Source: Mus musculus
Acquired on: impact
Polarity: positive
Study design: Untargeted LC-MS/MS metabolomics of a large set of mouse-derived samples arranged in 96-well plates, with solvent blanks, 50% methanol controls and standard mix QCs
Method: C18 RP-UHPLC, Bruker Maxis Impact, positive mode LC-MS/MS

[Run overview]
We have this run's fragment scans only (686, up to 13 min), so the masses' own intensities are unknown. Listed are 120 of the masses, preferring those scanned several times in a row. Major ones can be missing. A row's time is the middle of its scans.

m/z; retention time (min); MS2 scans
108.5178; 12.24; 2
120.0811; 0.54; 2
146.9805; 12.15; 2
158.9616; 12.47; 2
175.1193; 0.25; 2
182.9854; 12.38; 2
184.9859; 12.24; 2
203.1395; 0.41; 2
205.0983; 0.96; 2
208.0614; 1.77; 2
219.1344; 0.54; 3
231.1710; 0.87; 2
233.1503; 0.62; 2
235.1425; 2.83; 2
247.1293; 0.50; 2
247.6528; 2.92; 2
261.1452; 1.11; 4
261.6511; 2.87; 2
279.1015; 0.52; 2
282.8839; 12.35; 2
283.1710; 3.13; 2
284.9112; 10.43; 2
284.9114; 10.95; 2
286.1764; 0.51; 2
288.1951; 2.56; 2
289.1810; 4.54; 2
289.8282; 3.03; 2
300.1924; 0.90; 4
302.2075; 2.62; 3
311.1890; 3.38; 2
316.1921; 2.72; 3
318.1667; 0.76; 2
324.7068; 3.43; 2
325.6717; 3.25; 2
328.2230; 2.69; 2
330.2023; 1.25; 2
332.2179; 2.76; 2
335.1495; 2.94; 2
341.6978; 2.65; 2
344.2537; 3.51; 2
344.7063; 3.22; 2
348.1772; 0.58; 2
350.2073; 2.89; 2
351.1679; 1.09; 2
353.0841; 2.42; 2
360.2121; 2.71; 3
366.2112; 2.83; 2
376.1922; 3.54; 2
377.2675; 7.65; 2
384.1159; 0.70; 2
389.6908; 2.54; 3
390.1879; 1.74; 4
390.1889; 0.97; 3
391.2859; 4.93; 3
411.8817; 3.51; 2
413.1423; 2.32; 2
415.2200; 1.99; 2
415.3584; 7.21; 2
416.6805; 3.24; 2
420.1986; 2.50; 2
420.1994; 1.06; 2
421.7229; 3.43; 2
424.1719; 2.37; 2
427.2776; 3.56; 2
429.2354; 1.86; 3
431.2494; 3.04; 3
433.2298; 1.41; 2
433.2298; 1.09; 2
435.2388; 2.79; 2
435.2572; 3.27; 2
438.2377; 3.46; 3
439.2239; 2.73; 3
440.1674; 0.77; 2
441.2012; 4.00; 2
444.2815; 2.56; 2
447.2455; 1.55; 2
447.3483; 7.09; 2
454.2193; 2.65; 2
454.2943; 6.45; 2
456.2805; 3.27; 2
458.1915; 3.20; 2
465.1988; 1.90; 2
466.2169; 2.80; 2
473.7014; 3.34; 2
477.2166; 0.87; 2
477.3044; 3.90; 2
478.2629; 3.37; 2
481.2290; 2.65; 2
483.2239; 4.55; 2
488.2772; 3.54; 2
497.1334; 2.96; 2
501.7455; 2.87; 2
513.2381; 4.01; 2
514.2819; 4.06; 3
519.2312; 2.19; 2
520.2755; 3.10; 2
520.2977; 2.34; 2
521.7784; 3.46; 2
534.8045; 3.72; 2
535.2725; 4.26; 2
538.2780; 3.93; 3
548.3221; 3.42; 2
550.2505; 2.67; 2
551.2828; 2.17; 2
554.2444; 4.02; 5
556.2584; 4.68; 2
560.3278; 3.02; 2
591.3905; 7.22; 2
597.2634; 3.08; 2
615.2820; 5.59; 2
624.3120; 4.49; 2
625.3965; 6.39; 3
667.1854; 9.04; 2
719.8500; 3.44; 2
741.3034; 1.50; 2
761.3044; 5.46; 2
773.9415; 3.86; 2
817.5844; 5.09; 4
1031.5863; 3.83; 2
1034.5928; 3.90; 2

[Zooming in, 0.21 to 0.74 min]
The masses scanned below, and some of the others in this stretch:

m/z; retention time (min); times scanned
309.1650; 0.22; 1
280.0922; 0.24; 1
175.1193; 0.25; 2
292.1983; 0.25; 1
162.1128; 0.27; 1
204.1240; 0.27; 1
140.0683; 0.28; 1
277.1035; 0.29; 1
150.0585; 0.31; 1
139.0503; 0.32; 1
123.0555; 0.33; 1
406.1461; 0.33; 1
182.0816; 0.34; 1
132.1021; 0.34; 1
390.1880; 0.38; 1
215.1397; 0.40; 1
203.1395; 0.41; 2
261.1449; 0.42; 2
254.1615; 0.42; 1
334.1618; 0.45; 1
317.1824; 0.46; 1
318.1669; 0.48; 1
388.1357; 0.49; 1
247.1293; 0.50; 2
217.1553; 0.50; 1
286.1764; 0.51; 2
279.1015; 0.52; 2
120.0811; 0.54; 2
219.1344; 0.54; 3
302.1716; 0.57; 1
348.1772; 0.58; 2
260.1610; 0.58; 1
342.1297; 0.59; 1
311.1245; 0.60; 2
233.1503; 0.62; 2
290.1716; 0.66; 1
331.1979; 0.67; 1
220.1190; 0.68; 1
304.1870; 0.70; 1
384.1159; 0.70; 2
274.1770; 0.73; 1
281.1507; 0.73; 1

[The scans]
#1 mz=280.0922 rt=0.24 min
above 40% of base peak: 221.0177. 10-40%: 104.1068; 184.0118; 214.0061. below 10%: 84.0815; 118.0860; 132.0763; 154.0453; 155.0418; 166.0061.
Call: Tentatively Glycero-3-phosphocholine, C[N+](C)(C)CCOP(=O)([O-])OCC(O)CO (C8H20NO6P, [M+Na]+).
Peak assignments:
  84.0815 C5H10N+
  104.1068 C5H14NO+
  118.0860 C5H12NO2+
  221.0177 C5H11NaO6P+
Candidates for C8H20NO6P [M+Na]+, with the chance of each:
  Glycero-3-phosphocholine, C[N+](C)(C)CCOP(=O)([O-])OCC(O)CO (0.62)
  beta-glycerylphosphocholine, C[N+](C)(C)CCOP(=O)([O-])OC(CO)CO (0.08)
  none of these (0.30)

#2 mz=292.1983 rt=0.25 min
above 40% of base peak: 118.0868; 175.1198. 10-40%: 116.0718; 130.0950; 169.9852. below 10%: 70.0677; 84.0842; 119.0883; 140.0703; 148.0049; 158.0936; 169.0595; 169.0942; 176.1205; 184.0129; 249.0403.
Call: Small ions: 118.0868 C5H12NO2+.

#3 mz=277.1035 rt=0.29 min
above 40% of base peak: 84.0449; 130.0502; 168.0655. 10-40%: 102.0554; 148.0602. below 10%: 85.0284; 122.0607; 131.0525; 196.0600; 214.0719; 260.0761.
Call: [M+H]+ of C10H16N2O7, probably .gamma.-Glutamyl-L-glutamic Acid, NC(CCC(=O)NC(CCC(=O)O)C(=O)O)C(=O)O. Likely class: Carboxylic acids and derivatives.
Peak assignments:
  84.0449 C4H6NO+
  85.0284 C4H5O2+
  102.0554 C4H8NO2+ (*CCC(N)C(=O)O)
  122.0607 C7H8NO+
  130.0502 C5H8NO3+ (*C(=O)CCC(N)C(=O)O)
  148.0602 C5H10NO4+ (*NC(CCC(=O)O)C(=O)O)
  168.0655 C8H10NO3+
  196.0600 C9H10NO4+
  214.0719 C9H12NO5+
  260.0761 C10H14NO7+
Candidates for C10H16N2O7 [M+H]+, with the chance of each:
  .gamma.-Glutamyl-L-glutamic Acid, NC(CCC(=O)NC(CCC(=O)O)C(=O)O)C(=O)O (0.81)
  Glu-glu, NC(CCC(=O)O)C(=O)NC(CCC(=O)O)C(=O)O (0.05)
  none of these (0.14)

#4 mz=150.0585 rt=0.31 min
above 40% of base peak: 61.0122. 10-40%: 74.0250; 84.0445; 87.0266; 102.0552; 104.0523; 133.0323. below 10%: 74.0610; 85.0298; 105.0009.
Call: Methionine, CSCCC(N)C(=O)O; C5H11NO2S, [M+H]+. No standard was run.

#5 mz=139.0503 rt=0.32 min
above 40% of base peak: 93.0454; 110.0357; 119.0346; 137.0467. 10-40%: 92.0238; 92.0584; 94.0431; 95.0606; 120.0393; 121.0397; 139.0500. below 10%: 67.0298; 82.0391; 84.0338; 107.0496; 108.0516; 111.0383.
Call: [M+H]+ of C6H6N2O2, probably Urocanic acid, O=C(O)C=Cc1cnc[nH]1. Some main peaks are unassigned, so the spectrum may be mixed.

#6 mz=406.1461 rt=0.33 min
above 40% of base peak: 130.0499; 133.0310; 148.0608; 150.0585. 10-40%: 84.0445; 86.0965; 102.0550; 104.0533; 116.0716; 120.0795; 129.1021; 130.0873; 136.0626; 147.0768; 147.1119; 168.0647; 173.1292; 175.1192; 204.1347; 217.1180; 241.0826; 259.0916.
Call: Best ion formula, uncertain: C15H24N3O10+.
Peak assignments:
  84.0445 C4H6NO+
  86.0965 C5H12N+
  102.0550 C4H8NO2+
  116.0716 C5H10NO2+
  130.0499 C5H8NO3+
  130.0873 C6H12NO2+
  136.0626 C7H8N2O+•
  147.0768 C5H11N2O3+
  148.0608 C5H10NO4+
  173.1292 C8H17N2O2+
  204.1347 C8H18N3O3+
  217.1180 C9H17N2O4+
  241.0826 C10H13N2O5+
  259.0916 C10H15N2O6+
Candidates for C15H23N3O10 [M+H]+, with the chance of each:
  H-gamma-Glu-gamma-Glu-Glu-OH, NC(CCC(=O)NC(CCC(=O)NC(CCC(=O)O)C(=O)O)C(=O)O)C(=O)O (0.20)
  H-Glu-Glu-Glu-OH, NC(CCC(=O)O)C(=O)NC(CCC(=O)O)C(=O)NC(CCC(=O)O)C(=O)O (0.10)
  NC(CCC(=O)NC(CCC(=O)O)C(=O)NC(CCC(=O)O)C(=O)O)C(=O)O (0.06)
  NC(CCC(=O)OC(=O)CCC(N)C(=O)OC(=O)CCC(N)C(=O)O)C(=O)O (0.03)
  none of these (0.61)

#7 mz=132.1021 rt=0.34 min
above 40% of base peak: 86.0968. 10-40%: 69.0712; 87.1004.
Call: Tentatively Leucine, CC(C)CC(N)C(=O)O or a related isomer (C6H13NO2, [M+H]+). Likely class: Carboxylic acids and derivatives.
Peak assignments:
  86.0968 C5H12N+

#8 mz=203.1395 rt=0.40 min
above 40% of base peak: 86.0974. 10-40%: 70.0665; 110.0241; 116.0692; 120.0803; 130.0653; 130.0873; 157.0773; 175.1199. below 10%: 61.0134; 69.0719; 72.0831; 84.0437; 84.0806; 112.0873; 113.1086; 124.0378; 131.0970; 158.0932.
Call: Likely formula C9H18N2O3 ([M+H]+, ion C9H19N2O3+). Likely class: Carboxylic acids and derivatives.
Peak assignments:
  84.0437 C4H6NO+
  84.0806 C5H10N+
  86.0974 C5H12N+
  110.0241 C5H4NO2+
  113.1086 C6H13N2+
  130.0873 C6H12NO2+
Candidates for C9H18N2O3 [M+H]+, with the chance of each:
  Leu-ala, CC(C)CC(N)C(=O)NC(C)C(=O)O (0.13)
  H-ile-ala-oh, CCC(C)C(N)C(=O)NC(C)C(=O)O (0.07)
  Ala-Ile, CCC(C)C(NC(=O)C(C)N)C(=O)O (0.03)
  none of these (0.77)

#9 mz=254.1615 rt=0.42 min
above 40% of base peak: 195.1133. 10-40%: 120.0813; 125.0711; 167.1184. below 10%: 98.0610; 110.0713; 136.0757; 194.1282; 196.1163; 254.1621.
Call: Tentatively Verpacamide A, NC(N)=NCCCC1NC(=O)C2CCCN2C1=O or a related isomer (C11H19N5O2, [M+H]+). Likely class: Carboxylic acids and derivatives.
Peak assignments:
  98.0610 C5H8NO+
  110.0713 C5H8N3+
  125.0711 C6H9N2O+
  136.0757 C8H10NO+
  167.1184 C9H15N2O+
  194.1282 C10H16N3O+
  195.1133 C10H15N2O2+
  254.1621 C11H20N5O2+ (precursor)

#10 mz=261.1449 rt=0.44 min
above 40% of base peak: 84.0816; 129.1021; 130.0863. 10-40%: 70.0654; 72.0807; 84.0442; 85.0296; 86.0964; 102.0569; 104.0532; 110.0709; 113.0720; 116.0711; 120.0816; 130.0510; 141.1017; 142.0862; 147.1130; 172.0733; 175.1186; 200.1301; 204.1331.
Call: Likely formula C11H20N2O5 ([M+H]+, ion C11H21N2O5+). Likely class: Carboxylic acids and derivatives.
Peak assignments:
  70.0654 C4H8N+
  72.0807 C4H10N+
  84.0442 C4H6NO+
  84.0816 C5H10N+
  85.0296 C4H5O2+
  86.0964 C5H12N+
  113.0720 C5H9N2O+
  116.0711 C5H10NO2+
  130.0510 C5H8NO3+
  130.0863 C6H12NO2+
  141.1017 C7H13N2O+
  142.0862 C7H12NO2+
  147.1130 C6H15N2O2+
Candidates for C11H20N2O5 [M+H]+, with the chance of each:
  6-amino-2-(4-carboxybutanoylamino)hexanoic acid, NCCCCC(NC(=O)CCCC(=O)O)C(=O)O (0.15)
  Glu-Leu, CC(C)CC(NC(=O)C(N)CCC(=O)O)C(=O)O (0.03)
  none of these (0.82)

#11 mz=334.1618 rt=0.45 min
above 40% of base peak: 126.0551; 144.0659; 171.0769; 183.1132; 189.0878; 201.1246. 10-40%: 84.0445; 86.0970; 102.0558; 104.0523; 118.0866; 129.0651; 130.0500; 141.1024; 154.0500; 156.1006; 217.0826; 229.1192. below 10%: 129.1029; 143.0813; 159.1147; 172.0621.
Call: Tentatively Ser-Glu-Val, CC(C)C(NC(=O)C(CCC(=O)O)NC(=O)C(N)CO)C(=O)O or a related isomer (C13H23N3O7, [M+H]+).
Peak assignments:
  84.0445 C4H6NO+
  86.0970 C5H12N+
  102.0558 C4H8NO2+
  118.0866 C5H12NO2+
  126.0551 C6H8NO2+
  129.0651 C5H9N2O2+
  130.0500 C5H8NO3+
  141.1024 C7H13N2O+
  143.0813 C6H11N2O2+
  144.0659 C6H10NO3+
  154.0500 C7H8NO3+
  171.0769 C7H11N2O3+
  183.1132 C9H15N2O2+
  189.0878 C7H13N2O4+
  201.1246 C9H17N2O3+
  217.0826 C8H13N2O5+
  229.1192 C10H17N2O4+

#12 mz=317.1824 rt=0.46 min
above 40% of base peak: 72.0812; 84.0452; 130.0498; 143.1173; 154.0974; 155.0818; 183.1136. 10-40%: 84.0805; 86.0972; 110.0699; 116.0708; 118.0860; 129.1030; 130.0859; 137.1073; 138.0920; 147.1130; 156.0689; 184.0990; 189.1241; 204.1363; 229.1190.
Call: Tentatively Gln-Ala-Val, CC(NC(=O)C(N)CCC(N)=O)C(=O)NC(C(=O)O)C(C)C or a related isomer (C13H24N4O5, [M+H]+).
Peak assignments:
  72.0812 C4H10N+
  84.0452 C4H6NO+
  84.0805 C5H10N+
  86.0972 C5H12N+
  116.0708 C5H10NO2+
  118.0860 C5H12NO2+
  130.0498 C5H8NO3+
  130.0859 C6H12NO2+
  137.1073 C8H13N2+
  138.0920 C8H12NO+
  143.1173 C7H15N2O+
  147.1130 C6H15N2O2+
  154.0974 C7H12N3O+
  155.0818 C7H11N2O2+
  156.0689 C10H8N2+•
  183.1136 C9H15N2O2+
  184.0990 C12H12N2+•
  189.1241 C8H17N2O3+
  229.1190 C10H17N2O4+

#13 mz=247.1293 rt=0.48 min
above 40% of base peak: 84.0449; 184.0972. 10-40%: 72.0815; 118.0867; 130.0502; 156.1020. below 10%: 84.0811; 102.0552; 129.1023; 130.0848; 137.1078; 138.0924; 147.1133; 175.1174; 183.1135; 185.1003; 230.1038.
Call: Tentatively gamma-glutamylvaline, CC(C)C(NC(=O)CCC(N)C(=O)O)C(=O)O (C10H18N2O5, [M+H]+). Likely class: Carboxylic acids and derivatives.
Peak assignments:
  72.0815 C4H10N+
  84.0449 C4H6NO+
  84.0811 C5H10N+
  102.0552 C4H8NO2+
  118.0867 C5H12NO2+
  130.0502 C5H8NO3+
  137.1078 C8H13N2+
  138.0924 C8H12NO+
  147.1133 C6H15N2O2+
  156.1020 C8H14NO2+
  183.1135 C9H15N2O2+
  184.0972 C9H14NO3+
  230.1038 C10H16NO5+
Candidates for C10H18N2O5 [M+H]+, with the chance of each:
  gamma-glutamylvaline, CC(C)C(NC(=O)CCC(N)C(=O)O)C(=O)O (0.55)
  2-amino-5-[[(1S)-1-carboxybutyl]amino]-5-oxopentanoic acid, CCCC(NC(=O)CCC(N)C(=O)O)C(=O)O (0.04)
  H-glu-val-oh, CC(C)C(NC(=O)C(N)CCC(=O)O)C(=O)O (0.03)
  none of these (0.38)

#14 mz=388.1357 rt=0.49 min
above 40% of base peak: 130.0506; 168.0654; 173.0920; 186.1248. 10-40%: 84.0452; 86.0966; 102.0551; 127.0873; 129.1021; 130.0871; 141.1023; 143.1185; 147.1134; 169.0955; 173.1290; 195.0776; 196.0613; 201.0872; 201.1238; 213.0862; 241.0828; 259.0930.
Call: Best ion formula, uncertain: C15H22N3O9+.
Peak assignments:
  84.0452 C4H6NO+
  86.0966 C5H12N+
  102.0551 C4H8NO2+
  127.0873 C6H11N2O+
  130.0506 C5H8NO3+
  130.0871 C6H12NO2+
  141.1023 C7H13N2O+
  143.1185 C7H15N2O+
  147.1134 C6H15N2O2+
  168.0654 C8H10NO3+
  173.0920 C7H13N2O3+
  173.1290 C8H17N2O2+
  186.1248 C8H16N3O2+
  195.0776 C9H11N2O3+
  196.0613 C9H10NO4+
  201.0872 C8H13N2O4+
  201.1238 C9H17N2O3+
  213.0862 C9H13N2O4+
  241.0828 C10H13N2O5+
  259.0930 C10H15N2O6+

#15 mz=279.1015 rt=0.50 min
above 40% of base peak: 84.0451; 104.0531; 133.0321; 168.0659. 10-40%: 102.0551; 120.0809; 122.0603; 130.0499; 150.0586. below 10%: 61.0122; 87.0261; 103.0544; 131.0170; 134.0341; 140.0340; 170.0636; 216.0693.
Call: [M+H]+ of C10H18N2O5S, probably gamma-Glutamylmethionine, CSCCC(NC(=O)CCC(N)C(=O)O)C(=O)O. Likely class: Carboxylic acids and derivatives.
Peak assignments:
  84.0451 C4H6NO+
  87.0261 C4H7S+
  102.0551 C4H8NO2+ (*CCC(N)C(=O)O)
  103.0544 C8H7+
  104.0531 C4H10NS+
  122.0603 C7H8NO+
  130.0499 C5H8NO3+ (*C(=O)CCC(N)C(=O)O)
  131.0170 C5H7O2S+
  133.0321 C5H9O2S+ (*C(CCSC)C(=O)O)
  140.0340 C6H6NO3+
  150.0586 C5H12NO2S+ (*NC(CCSC)C(=O)O)
  168.0659 C8H10NO3+
  170.0636 C8H12NOS+
  216.0693 C9H14NO3S+
Candidates for C10H18N2O5S [M+H]+, with the chance of each:
  gamma-Glutamylmethionine, CSCCC(NC(=O)CCC(N)C(=O)O)C(=O)O (0.78)
  none of these (0.22)

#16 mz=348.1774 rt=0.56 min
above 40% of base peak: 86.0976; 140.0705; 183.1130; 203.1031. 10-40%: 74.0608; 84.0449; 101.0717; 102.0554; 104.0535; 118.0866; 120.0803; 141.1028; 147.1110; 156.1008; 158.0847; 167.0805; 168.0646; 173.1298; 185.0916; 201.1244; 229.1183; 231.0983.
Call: Likely formula C14H25N3O7 ([M+H]+, ion C14H26N3O7+).
Peak assignments:
  74.0608 C3H8NO+
  84.0449 C4H6NO+
  86.0976 C5H12N+
  101.0717 C4H9N2O+
  102.0554 C4H8NO2+
  118.0866 C5H12NO2+
  140.0705 C7H10NO2+
  141.1028 C7H13N2O+
  158.0847 C10H10N2+•
  173.1298 C8H17N2O2+
  183.1130 C9H15N2O2+
  185.0916 C8H13N2O3+
  201.1244 C9H17N2O3+
  203.1031 C8H15N2O4+
  229.1183 C10H17N2O4+
  231.0983 C9H15N2O5+
Candidates for C14H25N3O7 [M+H]+, with the chance of each:
  Thr-Glu-Val, CC(C)C(NC(=O)C(CCC(=O)O)NC(=O)C(N)C(C)O)C(=O)O (0.46)
  Val-Glu-Thr, CC(C)C(N)C(=O)NC(CCC(=O)O)C(=O)NC(C(=O)O)C(C)O (0.04)
  none of these (0.50)

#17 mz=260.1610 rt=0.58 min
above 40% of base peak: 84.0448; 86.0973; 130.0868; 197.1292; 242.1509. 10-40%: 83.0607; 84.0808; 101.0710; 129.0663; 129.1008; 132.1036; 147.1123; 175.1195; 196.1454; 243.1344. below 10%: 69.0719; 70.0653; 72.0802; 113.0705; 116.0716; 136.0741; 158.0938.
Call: Tentatively Gln-Leu, CC(C)CC(NC(=O)C(N)CCC(N)=O)C(=O)O or a related isomer (C11H21N3O4, [M+H]+). Likely class: Carboxylic acids and derivatives.
Peak assignments:
  70.0653 C4H8N+
  72.0802 C4H10N+
  83.0607 C4H7N2+
  84.0448 C4H6NO+
  84.0808 C5H10N+
  86.0973 C5H12N+
  101.0710 C4H9N2O+
  113.0705 C5H9N2O+
  116.0716 C5H10NO2+
  129.0663 C5H9N2O2+
  130.0868 C6H12NO2+
  147.1123 C6H15N2O2+
  196.1454 C10H18N3O+
  197.1292 C10H17N2O2+
  242.1509 C11H20N3O3+
  243.1344 C11H19N2O4+

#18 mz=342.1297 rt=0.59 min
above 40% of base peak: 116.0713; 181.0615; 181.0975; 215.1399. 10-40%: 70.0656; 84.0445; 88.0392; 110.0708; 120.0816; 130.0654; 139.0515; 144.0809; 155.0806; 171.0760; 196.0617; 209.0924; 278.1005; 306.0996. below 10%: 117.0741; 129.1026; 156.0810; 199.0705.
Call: Likely formula C14H19N3O7 ([M+H]+, ion C14H20N3O7+).
Peak assignments:
  70.0656 C4H8N+
  84.0445 C4H6NO+
  88.0392 C3H6NO2+
  110.0708 C5H8N3+
  116.0713 C5H10NO2+
  130.0654 C9H8N+
  139.0515 C6H7N2O2+
  144.0809 C10H10N+
  156.0810 C11H10N+
  171.0760 C7H11N2O3+
  181.0615 C8H9N2O3+
  181.0975 C9H13N2O2+
  196.0617 C9H10NO4+
  199.0705 C8H11N2O4+
  209.0924 C10H13N2O3+
  278.1005 C9H16N3O7+
Candidates, with the chance of each:
  O=C(O)CC(NC(=O)C1CCC(=O)N1)C(=O)N1CCCC1C(=O)O as [M+H]+ (in silico) (0.15)
  Glu-Asp-Pro, NC(CCC(=O)O)C(=O)NC(CC(=O)O)C(=O)N1CCCC1C(=O)O as [M+H-H2O]+ (0.05)
  none of these (0.80)

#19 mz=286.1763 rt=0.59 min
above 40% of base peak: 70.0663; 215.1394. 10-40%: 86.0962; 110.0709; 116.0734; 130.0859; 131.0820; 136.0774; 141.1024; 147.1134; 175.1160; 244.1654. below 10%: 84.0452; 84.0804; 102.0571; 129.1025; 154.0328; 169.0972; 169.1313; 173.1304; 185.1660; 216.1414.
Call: Likely formula C13H23N3O4 ([M+H]+, ion C13H24N3O4+).
Peak assignments:
  70.0663 C4H8N+
  84.0452 C4H6NO+
  84.0804 C5H10N+
  86.0962 C5H12N+
  110.0709 C5H8N3+
  130.0859 C6H12NO2+
  131.0820 C5H11N2O2+
  141.1024 C7H13N2O+
  147.1134 C6H15N2O2+
  169.0972 C8H13N2O2+
  185.1660 C10H21N2O+
  215.1394 C10H19N2O3+
  244.1654 C11H22N3O3+
Candidates for C13H23N3O4 [M+H]+, with the chance of each:
  Ala-Pro-Val, CC(N)C(=O)N1CCCC1C(=O)NC(C(=O)O)C(C)C (0.27)
  none of these (0.73)

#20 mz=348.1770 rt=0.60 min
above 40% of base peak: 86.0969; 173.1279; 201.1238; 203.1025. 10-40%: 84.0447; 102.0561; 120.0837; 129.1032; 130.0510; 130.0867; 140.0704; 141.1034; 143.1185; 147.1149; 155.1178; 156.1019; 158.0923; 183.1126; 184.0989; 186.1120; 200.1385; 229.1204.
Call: Best ion formula, uncertain: C14H26N3O7+.
Peak assignments:
  84.0447 C4H6NO+
  86.0969 C5H12N+
  102.0561 C4H8NO2+
  130.0510 C5H8NO3+
  130.0867 C6H12NO2+
  140.0704 C7H10NO2+
  141.1034 C7H13N2O+
  143.1185 C7H15N2O+
  155.1178 C8H15N2O+
  156.1019 C8H14NO2+
  158.0923 C6H12N3O2+
  173.1279 C8H17N2O2+
  183.1126 C9H15N2O2+
  184.0989 C12H12N2+•
  186.1120 C9H16NO3+
  200.1385 C9H18N3O2+
  201.1238 C9H17N2O3+
  203.1025 C8H15N2O4+
  229.1204 C10H17N2O4+
Candidates for C14H25N3O7 [M+H]+, with the chance of each:
  Leu-Asp-Thr, CC(C)CC(N)C(=O)NC(CC(=O)O)C(=O)NC(C(=O)O)C(C)O (0.05)
  Ile-Asp-Thr, CCC(C)C(N)C(=O)NC(CC(=O)O)C(=O)NC(C(=O)O)C(C)O (0.05)
  Leu-Ser-Glu, CC(C)CC(N)C(=O)NC(CO)C(=O)NC(CCC(=O)O)C(=O)O (0.04)
  Ser-Ile-Glu, CCC(C)C(NC(=O)C(N)CO)C(=O)NC(CCC(=O)O)C(=O)O (0.04)
  Ser-Leu-Glu, CC(C)CC(NC(=O)C(N)CO)C(=O)NC(CCC(=O)O)C(=O)O (0.04)
  none of these (0.78)

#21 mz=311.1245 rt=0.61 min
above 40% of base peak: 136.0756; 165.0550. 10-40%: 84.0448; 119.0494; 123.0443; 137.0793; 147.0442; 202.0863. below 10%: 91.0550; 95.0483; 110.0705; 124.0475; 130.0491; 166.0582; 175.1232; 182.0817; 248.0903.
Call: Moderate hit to Glutamyltyrosine, NC(CCC(=O)NC(Cc1ccc(O)cc1)C(=O)O)C(=O)O; C14H18N2O6 as [M+H]+. The formula is firmer than the structure. Belongs to Carboxylic acids and derivatives.
Peak assignments:
  84.0448 C4H6NO+
  91.0550 C7H7+
  119.0494 C8H7O+
  123.0443 C7H7O2+
  136.0756 C8H10NO+
  147.0442 C9H7O2+
  165.0550 C9H9O3+
  182.0817 C9H12NO3+
  202.0863 C12H12NO2+

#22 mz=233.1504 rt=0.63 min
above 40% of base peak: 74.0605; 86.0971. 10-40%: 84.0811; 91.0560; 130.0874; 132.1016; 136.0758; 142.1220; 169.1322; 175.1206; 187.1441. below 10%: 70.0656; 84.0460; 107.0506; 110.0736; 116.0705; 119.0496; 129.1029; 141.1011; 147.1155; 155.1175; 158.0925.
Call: Likely formula C10H20N2O4 ([M+H]+, ion C10H21N2O4+). Likely class: Carboxylic acids and derivatives.
Peak assignments:
  70.0656 C4H8N+
  74.0605 C3H8NO+
  84.0811 C5H10N+
  86.0971 C5H12N+
  116.0705 C5H10NO2+
  119.0496 C8H7O+
  130.0874 C6H12NO2+
  132.1016 C6H14NO2+
  136.0758 C8H10NO+
  142.1220 C8H16NO+
  155.1175 C8H15N2O+
  187.1441 C9H19N2O2+
Candidates for C10H20N2O4 [M+H]+, with the chance of each:
  Thr-Ile, CCC(C)C(NC(=O)C(N)C(C)O)C(=O)O (0.18)
  Threonylleucine, CC(C)CC(NC(=O)C(N)C(C)O)C(=O)O (0.06)
  none of these (0.76)

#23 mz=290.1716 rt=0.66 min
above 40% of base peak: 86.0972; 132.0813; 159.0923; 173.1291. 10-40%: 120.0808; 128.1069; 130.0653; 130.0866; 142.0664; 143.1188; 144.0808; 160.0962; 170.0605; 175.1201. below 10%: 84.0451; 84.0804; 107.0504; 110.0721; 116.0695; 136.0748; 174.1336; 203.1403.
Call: Best ion formula, uncertain: C12H24N3O5+.
Peak assignments:
  84.0451 C4H6NO+
  84.0804 C5H10N+
  86.0972 C5H12N+
  107.0504 C7H7O+
  110.0721 C5H8N3+
  128.1069 C7H14NO+
  130.0653 C9H8N+
  130.0866 C6H12NO2+
  132.0813 C9H10N+
  142.0664 C10H8N+
  143.1188 C7H15N2O+
  144.0808 C10H10N+
  159.0923 C10H11N2+
  173.1291 C8H17N2O2+
  203.1403 C9H19N2O3+

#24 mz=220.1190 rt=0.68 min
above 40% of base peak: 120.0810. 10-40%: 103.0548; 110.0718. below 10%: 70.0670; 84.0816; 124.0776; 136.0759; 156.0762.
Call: Tentatively pantothenic acid, CC(C)(CO)C(O)C(=O)NCCC(=O)O or a related isomer (C9H17NO5, [M+H]+).
Peak assignments:
  84.0816 C5H10N+
  103.0548 C8H7+
  136.0759 C8H10NO+
Candidates for C9H17NO5 [M+H]+, with the chance of each:
  pantothenic acid, CC(C)(CO)C(O)C(=O)NCCC(=O)O (0.37)
  none of these (0.63)

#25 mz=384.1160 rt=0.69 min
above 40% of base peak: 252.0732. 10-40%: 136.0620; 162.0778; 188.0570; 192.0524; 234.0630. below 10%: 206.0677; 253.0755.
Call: S-N6-succinyladenosine, C14H17N5O8, [M+H]+, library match (level 2). SMILES O=C(O)CC(Nc1ncnc2c1ncn2C1OC(CO)C(O)C1O)C(=O)O.
Peak assignments:
  136.0620 C5H6N5+ protonated adenine
  162.0778 C7H8N5+
  192.0524 C7H6N5O2+
  252.0732 C9H10N5O4+ (*n1cnc2c(NC(CC(=O)O)C(=O)O)ncnc21)

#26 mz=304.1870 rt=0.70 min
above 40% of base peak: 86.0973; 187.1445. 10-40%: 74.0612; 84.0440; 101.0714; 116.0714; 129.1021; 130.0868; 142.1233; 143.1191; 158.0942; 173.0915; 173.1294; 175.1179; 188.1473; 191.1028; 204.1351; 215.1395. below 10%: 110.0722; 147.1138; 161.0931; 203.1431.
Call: Tentatively Thr-Ala-Ile, CCC(C)C(NC(=O)C(C)NC(=O)C(N)C(C)O)C(=O)O or a related isomer (C13H25N3O5, [M+H]+).
Peak assignments:
  74.0612 C3H8NO+
  84.0440 C4H6NO+
  86.0973 C5H12N+
  101.0714 C4H9N2O+
  110.0722 C5H8N3+
  116.0714 C5H10NO2+
  130.0868 C6H12NO2+
  142.1233 C8H16NO+
  143.1191 C7H15N2O+
  147.1138 C6H15N2O2+
  161.0931 C6H13N2O3+
  173.0915 C7H13N2O3+
  173.1294 C8H17N2O2+
  187.1445 C9H19N2O2+
  191.1028 C7H15N2O4+
  204.1351 C8H18N3O3+
  215.1395 C10H19N2O3+

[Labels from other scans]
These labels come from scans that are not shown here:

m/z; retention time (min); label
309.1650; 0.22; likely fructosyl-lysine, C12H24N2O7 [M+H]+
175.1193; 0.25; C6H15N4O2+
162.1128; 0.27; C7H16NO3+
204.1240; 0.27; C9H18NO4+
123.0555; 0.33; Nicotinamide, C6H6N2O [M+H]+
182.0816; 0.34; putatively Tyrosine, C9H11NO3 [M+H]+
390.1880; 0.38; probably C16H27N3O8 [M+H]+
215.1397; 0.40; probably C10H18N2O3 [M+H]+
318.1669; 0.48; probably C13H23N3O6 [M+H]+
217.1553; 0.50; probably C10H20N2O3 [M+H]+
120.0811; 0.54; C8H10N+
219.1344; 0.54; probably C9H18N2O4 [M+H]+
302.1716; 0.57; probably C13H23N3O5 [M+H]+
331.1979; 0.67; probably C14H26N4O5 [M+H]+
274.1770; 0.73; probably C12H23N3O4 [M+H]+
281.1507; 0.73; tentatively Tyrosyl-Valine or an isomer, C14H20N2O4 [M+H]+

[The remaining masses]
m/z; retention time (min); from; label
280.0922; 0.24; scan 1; tentatively Glycero-3-phosphocholine, C8H20NO6P [M+Na]+
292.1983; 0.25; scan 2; unknown
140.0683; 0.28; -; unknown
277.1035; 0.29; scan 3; likely .gamma.-Glutamyl-L-glutamic Acid, C10H16N2O7 [M+H]+
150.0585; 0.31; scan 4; likely Methionine, C5H11NO2S [M+H]+
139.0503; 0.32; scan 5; likely Urocanic acid, C6H6N2O2 [M+H]+ (the spectrum may be mixed)
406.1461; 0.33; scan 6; tentatively C15H24N3O10+
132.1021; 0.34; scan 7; tentatively Leucine or an isomer, C6H13NO2 [M+H]+
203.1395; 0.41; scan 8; probably C9H18N2O3 [M+H]+
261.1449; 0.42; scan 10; probably C11H20N2O5 [M+H]+
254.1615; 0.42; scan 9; tentatively Verpacamide A or an isomer, C11H19N5O2 [M+H]+
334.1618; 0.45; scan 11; tentatively Ser-Glu-Val or an isomer, C13H23N3O7 [M+H]+
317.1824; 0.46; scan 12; tentatively Gln-Ala-Val or an isomer, C13H24N4O5 [M+H]+
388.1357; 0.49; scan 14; tentatively C15H22N3O9+
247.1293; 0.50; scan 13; tentatively gamma-glutamylvaline, C10H18N2O5 [M+H]+
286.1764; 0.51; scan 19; probably C13H23N3O4 [M+H]+
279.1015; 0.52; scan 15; likely gamma-Glutamylmethionine, C10H18N2O5S [M+H]+
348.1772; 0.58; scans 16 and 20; probably C14H25N3O7 [M+H]+
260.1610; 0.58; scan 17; tentatively Gln-Leu or an isomer, C11H21N3O4 [M+H]+
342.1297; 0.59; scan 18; probably C14H19N3O7 [M+H]+
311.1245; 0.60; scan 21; tentatively Glutamyltyrosine or an isomer, C14H18N2O6 [M+H]+
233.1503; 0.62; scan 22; probably C10H20N2O4 [M+H]+
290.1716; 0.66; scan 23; tentatively C12H24N3O5+
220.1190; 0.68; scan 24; tentatively pantothenic acid or an isomer, C9H17NO5 [M+H]+
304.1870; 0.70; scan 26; tentatively Thr-Ala-Ile or an isomer, C13H25N3O5 [M+H]+
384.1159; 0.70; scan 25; putatively S-N6-succinyladenosine, C14H17N5O8 [M+H]+